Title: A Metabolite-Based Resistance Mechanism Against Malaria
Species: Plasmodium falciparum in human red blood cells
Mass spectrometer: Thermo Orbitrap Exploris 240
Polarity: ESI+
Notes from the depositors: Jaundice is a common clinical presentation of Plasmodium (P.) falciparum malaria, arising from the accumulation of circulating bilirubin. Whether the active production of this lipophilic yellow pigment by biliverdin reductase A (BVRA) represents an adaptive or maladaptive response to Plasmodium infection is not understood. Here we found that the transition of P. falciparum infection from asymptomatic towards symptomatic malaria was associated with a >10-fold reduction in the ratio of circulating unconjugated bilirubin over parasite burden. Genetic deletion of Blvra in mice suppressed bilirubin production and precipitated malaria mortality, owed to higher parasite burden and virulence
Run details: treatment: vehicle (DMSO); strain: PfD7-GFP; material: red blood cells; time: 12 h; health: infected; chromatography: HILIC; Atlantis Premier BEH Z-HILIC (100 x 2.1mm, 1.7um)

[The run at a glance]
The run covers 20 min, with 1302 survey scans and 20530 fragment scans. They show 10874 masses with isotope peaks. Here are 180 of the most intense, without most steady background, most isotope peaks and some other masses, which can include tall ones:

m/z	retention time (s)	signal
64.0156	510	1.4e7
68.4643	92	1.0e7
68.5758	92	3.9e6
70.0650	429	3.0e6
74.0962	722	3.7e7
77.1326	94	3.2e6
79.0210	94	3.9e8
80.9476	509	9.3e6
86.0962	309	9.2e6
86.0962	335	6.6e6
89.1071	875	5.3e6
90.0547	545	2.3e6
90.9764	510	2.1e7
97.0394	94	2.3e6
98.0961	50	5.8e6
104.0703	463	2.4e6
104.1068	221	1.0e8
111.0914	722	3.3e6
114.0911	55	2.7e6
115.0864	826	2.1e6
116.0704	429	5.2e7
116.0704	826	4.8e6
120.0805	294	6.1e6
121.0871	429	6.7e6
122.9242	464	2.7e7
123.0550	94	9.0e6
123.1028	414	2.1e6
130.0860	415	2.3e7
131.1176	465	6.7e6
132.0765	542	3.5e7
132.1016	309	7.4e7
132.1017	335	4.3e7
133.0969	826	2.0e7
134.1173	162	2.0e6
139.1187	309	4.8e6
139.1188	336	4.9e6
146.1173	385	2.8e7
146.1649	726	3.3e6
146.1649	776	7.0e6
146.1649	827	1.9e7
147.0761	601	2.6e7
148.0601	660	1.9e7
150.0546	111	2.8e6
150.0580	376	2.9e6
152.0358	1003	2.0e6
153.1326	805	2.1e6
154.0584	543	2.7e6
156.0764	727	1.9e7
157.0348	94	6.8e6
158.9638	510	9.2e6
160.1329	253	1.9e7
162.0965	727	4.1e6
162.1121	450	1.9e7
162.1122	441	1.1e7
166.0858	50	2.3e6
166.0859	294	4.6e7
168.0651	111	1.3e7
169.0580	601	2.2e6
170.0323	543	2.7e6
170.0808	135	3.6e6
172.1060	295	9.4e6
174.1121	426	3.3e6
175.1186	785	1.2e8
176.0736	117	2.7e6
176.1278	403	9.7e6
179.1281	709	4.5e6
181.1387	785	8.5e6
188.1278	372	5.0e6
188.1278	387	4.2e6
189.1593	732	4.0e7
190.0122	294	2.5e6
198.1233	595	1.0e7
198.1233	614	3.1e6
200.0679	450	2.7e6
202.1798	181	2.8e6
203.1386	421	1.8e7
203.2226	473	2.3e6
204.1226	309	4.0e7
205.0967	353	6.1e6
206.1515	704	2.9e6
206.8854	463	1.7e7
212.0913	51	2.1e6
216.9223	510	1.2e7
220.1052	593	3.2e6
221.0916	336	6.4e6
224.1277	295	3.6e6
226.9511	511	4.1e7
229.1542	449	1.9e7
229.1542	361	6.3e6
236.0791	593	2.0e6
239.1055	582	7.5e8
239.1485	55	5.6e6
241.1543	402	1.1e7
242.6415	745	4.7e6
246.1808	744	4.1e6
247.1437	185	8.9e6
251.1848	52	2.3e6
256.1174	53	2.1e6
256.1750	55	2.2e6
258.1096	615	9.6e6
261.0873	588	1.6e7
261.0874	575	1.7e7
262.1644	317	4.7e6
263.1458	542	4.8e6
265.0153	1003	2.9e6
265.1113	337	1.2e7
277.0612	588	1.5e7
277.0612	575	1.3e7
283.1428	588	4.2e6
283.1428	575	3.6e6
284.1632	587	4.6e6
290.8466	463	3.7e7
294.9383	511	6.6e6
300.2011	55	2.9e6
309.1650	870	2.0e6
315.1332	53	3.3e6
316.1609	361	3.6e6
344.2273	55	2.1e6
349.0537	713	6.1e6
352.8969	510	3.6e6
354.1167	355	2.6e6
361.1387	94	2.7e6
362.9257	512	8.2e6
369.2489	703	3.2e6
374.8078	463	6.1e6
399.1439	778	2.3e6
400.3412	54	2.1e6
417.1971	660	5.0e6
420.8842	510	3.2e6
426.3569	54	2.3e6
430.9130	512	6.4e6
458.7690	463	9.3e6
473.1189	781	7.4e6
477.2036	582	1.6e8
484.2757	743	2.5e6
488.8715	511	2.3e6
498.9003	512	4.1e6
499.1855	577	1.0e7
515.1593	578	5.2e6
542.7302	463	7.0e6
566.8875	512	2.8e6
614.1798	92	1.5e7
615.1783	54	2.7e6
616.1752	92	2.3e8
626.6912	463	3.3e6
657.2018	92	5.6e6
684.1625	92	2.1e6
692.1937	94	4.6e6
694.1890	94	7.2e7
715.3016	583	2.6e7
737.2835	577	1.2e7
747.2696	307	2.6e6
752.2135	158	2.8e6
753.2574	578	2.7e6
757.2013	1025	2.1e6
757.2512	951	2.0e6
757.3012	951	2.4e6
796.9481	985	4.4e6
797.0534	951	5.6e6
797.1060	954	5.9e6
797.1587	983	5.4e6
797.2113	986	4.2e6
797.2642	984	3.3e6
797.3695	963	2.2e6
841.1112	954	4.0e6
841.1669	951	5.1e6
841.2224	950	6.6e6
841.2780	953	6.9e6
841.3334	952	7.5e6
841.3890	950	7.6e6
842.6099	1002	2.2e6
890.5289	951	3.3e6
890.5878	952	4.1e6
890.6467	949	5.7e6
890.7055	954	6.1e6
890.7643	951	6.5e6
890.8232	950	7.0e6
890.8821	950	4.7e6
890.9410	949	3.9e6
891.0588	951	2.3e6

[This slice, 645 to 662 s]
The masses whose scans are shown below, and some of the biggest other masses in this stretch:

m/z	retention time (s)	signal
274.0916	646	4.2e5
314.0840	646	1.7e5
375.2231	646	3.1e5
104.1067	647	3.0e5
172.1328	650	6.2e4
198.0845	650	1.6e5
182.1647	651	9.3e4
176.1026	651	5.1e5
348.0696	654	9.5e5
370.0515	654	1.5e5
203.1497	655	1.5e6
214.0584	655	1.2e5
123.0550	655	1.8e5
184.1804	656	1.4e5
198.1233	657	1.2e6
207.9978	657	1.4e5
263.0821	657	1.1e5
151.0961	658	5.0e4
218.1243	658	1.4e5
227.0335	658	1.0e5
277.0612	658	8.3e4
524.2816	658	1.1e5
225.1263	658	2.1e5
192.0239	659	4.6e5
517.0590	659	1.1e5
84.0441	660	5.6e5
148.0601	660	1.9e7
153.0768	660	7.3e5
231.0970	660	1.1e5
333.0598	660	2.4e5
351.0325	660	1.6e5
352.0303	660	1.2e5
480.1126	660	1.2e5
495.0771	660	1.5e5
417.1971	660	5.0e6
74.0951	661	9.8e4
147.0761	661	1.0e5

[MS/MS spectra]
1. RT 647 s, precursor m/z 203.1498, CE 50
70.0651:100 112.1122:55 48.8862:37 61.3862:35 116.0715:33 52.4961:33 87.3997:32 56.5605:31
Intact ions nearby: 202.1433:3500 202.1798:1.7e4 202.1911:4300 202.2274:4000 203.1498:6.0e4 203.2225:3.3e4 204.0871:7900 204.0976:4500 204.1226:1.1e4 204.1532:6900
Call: Ion C8H19N4O2+, likely [M+H]+ of C8H18N4O2; structure open.

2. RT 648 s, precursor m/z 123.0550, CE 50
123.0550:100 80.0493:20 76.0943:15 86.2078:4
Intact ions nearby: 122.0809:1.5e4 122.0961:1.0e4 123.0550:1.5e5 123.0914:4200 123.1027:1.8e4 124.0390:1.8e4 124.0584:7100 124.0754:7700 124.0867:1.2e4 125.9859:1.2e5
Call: Ion C6H7N2O+, likely [M+H]+ of C6H6N2O; structure open. A better scan would help confirm this. Estimated probability 0.78.
Fragment ions: m/z 80.0493 C5H6N+; m/z 123.0550 precursor
Ranked candidates for C6H6N2O [M+H]+: 0.39 Nicotinamide, NC(=O)c1cccnc1; 0.07 Isonicotinamide, NC(=O)c1ccncc1; 0.05 4H-pyrrolo[1,2-e][1,2,5]oxadiazine, C1=NOc2cccn2C1; 0.49 none of these

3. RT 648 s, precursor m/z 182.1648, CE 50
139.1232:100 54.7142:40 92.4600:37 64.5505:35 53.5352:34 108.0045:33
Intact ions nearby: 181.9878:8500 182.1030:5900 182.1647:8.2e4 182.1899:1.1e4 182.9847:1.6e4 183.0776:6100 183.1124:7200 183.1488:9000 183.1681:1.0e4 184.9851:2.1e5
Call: Composition C10H20N3+; not identified further. A better scan would help confirm this. Much of the strong signal is not assigned to this ion.

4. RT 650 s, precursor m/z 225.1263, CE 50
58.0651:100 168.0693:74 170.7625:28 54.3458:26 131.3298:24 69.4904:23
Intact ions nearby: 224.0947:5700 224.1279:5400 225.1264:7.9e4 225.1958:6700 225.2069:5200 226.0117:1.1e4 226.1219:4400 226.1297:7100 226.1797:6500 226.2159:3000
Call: Composition C8H21N2O3S+; not identified further. Estimated probability 0.99.
Fragment ions: m/z 58.0651 C3H8N+; m/z 168.0693 C5H14NO3S+

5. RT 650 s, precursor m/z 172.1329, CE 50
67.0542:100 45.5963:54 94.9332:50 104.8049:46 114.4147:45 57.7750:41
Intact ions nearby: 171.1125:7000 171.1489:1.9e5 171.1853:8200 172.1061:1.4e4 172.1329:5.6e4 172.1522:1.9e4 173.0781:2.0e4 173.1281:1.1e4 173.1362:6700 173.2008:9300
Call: Composition C9H18NO2+; not identified further. A better scan would help confirm this. Much of the strong signal is not assigned to this ion.

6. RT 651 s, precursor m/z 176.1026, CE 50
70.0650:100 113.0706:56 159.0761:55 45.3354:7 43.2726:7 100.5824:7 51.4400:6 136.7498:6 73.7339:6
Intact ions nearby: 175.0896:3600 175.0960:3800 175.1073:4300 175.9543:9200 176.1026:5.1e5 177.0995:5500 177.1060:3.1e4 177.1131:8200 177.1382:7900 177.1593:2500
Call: [M+H]+ of C6H13N3O3, probably Citrulline, NC(=O)NCCCC(N)C(=O)O. Estimated probability 0.80.
Fragment ions: m/z 70.0650 C4H8N+; m/z 113.0706 C5H9N2O+; m/z 159.0761 C6H11N2O3+
Ranked candidates for C6H13N3O3 [M+H]+: 0.80 Citrulline, NC(=O)NCCCC(N)C(=O)O; 0.20 none of these

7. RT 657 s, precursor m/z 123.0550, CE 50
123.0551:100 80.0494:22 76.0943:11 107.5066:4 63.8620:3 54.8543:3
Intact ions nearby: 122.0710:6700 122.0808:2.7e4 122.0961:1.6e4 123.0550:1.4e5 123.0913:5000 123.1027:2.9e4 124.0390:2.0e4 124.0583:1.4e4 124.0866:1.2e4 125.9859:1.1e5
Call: Ion C6H7N2O+, likely [M+H]+ of C6H6N2O; structure open. A better scan would help confirm this. Estimated probability 0.80.
Fragment ions: m/z 80.0494 C5H6N+; m/z 123.0551 precursor
Ranked candidates for C6H6N2O [M+H]+: 0.39 Nicotinamide, NC(=O)c1cccnc1; 0.13 4H-pyrrolo[1,2-e][1,2,5]oxadiazine, C1=NOc2cccn2C1; 0.07 Isonicotinamide, NC(=O)c1ccncc1; 0.41 none of these

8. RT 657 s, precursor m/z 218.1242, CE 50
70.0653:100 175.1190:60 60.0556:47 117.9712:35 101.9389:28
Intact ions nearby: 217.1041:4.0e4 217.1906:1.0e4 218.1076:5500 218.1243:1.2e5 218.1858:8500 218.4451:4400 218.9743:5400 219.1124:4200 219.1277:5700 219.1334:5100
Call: Ion formula probably C7H16N5O3+. Estimated probability 0.89.
Fragment ions: m/z 70.0653 C4H8N+; m/z 175.1190 C6H15N4O2+
Ranked candidates for C7H15N5O3 [M+H]+: 0.10 NC(=O)NC(CCCN=C(N)N)C(=O)O; 0.03 2-amino-5-(carbamimidoylcarbamoylamino)pentanoic acid, N=C(N)NC(=O)NCCCC(N)C(=O)O; 0.87 none of these

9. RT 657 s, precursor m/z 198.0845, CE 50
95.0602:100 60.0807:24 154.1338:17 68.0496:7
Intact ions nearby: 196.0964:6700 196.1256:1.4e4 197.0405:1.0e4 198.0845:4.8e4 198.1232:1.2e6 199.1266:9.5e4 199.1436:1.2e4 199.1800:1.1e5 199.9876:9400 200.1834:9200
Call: Appears at about the same time as scan 6, and the two masses fit one molecule, C6H13N3O3, as [M+H]+ there and [M+Na]+ here. [M+Na]+ of C6H13N3O3, probably Citrulline, NC(=O)NCCCC(N)C(=O)O. This ion alone may not settle the call. Estimated probability 0.88. The spectrum may be mixed.
Fragment ions: m/z 60.0807 C3H10N+; m/z 68.0496 C4H6N+; m/z 95.0602 C5H7N2+

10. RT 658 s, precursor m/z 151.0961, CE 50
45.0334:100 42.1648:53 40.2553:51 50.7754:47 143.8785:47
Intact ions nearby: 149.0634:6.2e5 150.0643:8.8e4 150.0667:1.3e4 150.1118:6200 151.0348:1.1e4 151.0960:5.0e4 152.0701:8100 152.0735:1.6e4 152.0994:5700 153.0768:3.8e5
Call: Composition C6H15O4+; not identified further. A better scan would help confirm this. Much of the strong signal is not assigned to this ion.

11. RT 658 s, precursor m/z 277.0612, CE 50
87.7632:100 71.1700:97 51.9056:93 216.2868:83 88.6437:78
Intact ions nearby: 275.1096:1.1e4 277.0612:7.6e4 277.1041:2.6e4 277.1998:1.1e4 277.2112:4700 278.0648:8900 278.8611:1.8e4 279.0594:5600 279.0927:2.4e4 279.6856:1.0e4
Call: Composition C8H18KN2O4S+; not identified further. This ion alone may not settle the call. Much of the strong signal is not assigned to this ion.

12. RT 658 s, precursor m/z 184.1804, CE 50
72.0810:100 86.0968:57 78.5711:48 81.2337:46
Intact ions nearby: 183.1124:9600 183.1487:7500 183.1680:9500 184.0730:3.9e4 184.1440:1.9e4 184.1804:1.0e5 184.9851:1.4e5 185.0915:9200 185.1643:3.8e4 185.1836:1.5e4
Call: Composition C10H22N3+; not identified further. A better scan would help confirm this. Estimated probability 0.97.
Fragment ions: m/z 72.0810 C4H10N+; m/z 86.0968 C5H12N+

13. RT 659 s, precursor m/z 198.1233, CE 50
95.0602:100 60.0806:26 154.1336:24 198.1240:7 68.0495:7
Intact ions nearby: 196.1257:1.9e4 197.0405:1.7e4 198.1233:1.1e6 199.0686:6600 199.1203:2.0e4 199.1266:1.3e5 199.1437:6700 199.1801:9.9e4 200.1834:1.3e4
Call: Composition C9H16N3O2+; not identified further. Estimated probability 1.00. Class: Carboxylic acids and derivatives.
Fragment ions: m/z 60.0806 C3H10N+; m/z 68.0495 C4H6N+; m/z 95.0602 C5H7N2+; m/z 154.1336 C8H16N3+; m/z 198.1240 precursor

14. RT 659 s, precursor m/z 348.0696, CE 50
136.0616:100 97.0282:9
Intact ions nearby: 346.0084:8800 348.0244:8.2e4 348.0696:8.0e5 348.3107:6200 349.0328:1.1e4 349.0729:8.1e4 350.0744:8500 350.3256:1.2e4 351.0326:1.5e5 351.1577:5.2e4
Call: Tentatively adenosine 5'-monophosphate, Nc1ncnc2c1ncn2C1OC(COP(=O)(O)O)C(O)C1O (C10H14N5O7P, [M+H]+). Estimated probability 0.61.
Fragment ions: m/z 97.0282 C5H5O2+; m/z 136.0616 C5H6N5+
Ranked candidates for C10H14N5O7P [M+H]+: 0.61 adenosine 5'-monophosphate, Nc1ncnc2c1ncn2C1OC(COP(=O)(O)O)C(O)C1O; 0.10 2'-Adenylic acid, Nc1ncnc2c1ncn2C1OC(CO)C(O)C1OP(=O)(O)O; 0.29 none of these

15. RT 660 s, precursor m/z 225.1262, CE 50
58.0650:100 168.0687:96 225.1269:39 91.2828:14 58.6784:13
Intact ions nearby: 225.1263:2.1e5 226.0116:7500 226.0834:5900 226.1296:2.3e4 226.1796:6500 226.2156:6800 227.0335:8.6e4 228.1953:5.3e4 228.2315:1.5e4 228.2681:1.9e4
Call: Composition C8H21N2O3S+; not identified further. Estimated probability 0.99.
Fragment ions: m/z 58.0650 C3H8N+; m/z 168.0687 C5H14NO3S+; m/z 225.1269 precursor

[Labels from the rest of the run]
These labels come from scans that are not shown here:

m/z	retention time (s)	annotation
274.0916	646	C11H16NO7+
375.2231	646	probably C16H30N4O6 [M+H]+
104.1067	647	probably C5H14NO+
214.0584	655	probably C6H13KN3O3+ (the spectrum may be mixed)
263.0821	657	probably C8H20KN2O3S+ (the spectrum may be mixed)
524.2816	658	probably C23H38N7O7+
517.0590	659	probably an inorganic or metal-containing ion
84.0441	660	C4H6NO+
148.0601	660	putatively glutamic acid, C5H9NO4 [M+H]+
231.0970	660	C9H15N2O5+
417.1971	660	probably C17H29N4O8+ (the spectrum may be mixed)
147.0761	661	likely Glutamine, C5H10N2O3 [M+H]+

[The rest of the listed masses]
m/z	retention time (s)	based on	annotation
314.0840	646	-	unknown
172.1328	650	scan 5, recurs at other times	probably C9H18NO2+ (the spectrum may be mixed) (perhaps background, or a peak's tail)
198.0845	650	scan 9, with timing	probably [M+Na]+ of the molecule that gives 176.1026 (likely Citrulline)
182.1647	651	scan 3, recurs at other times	probably C10H20N3+ (the spectrum may be mixed) (perhaps background, or a peak's tail)
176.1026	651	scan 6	likely Citrulline, C6H13N3O3 [M+H]+
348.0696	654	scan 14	tentatively adenosine 5'-monophosphate, C10H14N5O7P [M+H]+
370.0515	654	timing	probably [M+Na]+ of the molecule that gives 348.0696 (tentatively adenosine 5'-monophosphate)
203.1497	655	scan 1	probably C8H18N4O2 [M+H]+
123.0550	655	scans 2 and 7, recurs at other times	probably C6H6N2O [M+H]+ (perhaps background, or a peak's tail)
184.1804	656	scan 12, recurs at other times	probably C10H22N3+ (perhaps background, or a peak's tail)
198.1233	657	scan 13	C9H16N3O2+
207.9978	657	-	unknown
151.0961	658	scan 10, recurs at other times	probably C6H15O4+ (the spectrum may be mixed) (perhaps background, or a peak's tail)
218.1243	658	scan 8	tentatively C7H16N5O3+
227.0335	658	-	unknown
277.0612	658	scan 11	probably C8H18KN2O4S+ (the spectrum may be mixed)
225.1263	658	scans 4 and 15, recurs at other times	C8H21N2O3S+ (perhaps background, or a peak's tail)
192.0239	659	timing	probably [M+2Na-H]+ of the molecule that gives 148.0601 (putatively glutamic acid)
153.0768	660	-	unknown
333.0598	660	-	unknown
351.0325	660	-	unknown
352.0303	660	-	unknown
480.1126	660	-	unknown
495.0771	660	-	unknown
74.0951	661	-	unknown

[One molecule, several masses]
- At 651 s, 2 masses probably come from one molecule, likely Citrulline (C6H13N3O3): 176.1026 [M+H]+ and 198.0845 [M+Na]+.
- At 654 s, 2 masses probably come from one molecule, tentatively adenosine 5'-monophosphate (C10H14N5O7P): 348.0696 [M+H]+ and 370.0515 [M+Na]+.
- At 660 s, 2 masses probably come from one molecule, putatively glutamic acid (C5H9NO4): 148.0601 [M+H]+ and 192.0239 [M+2Na-H]+.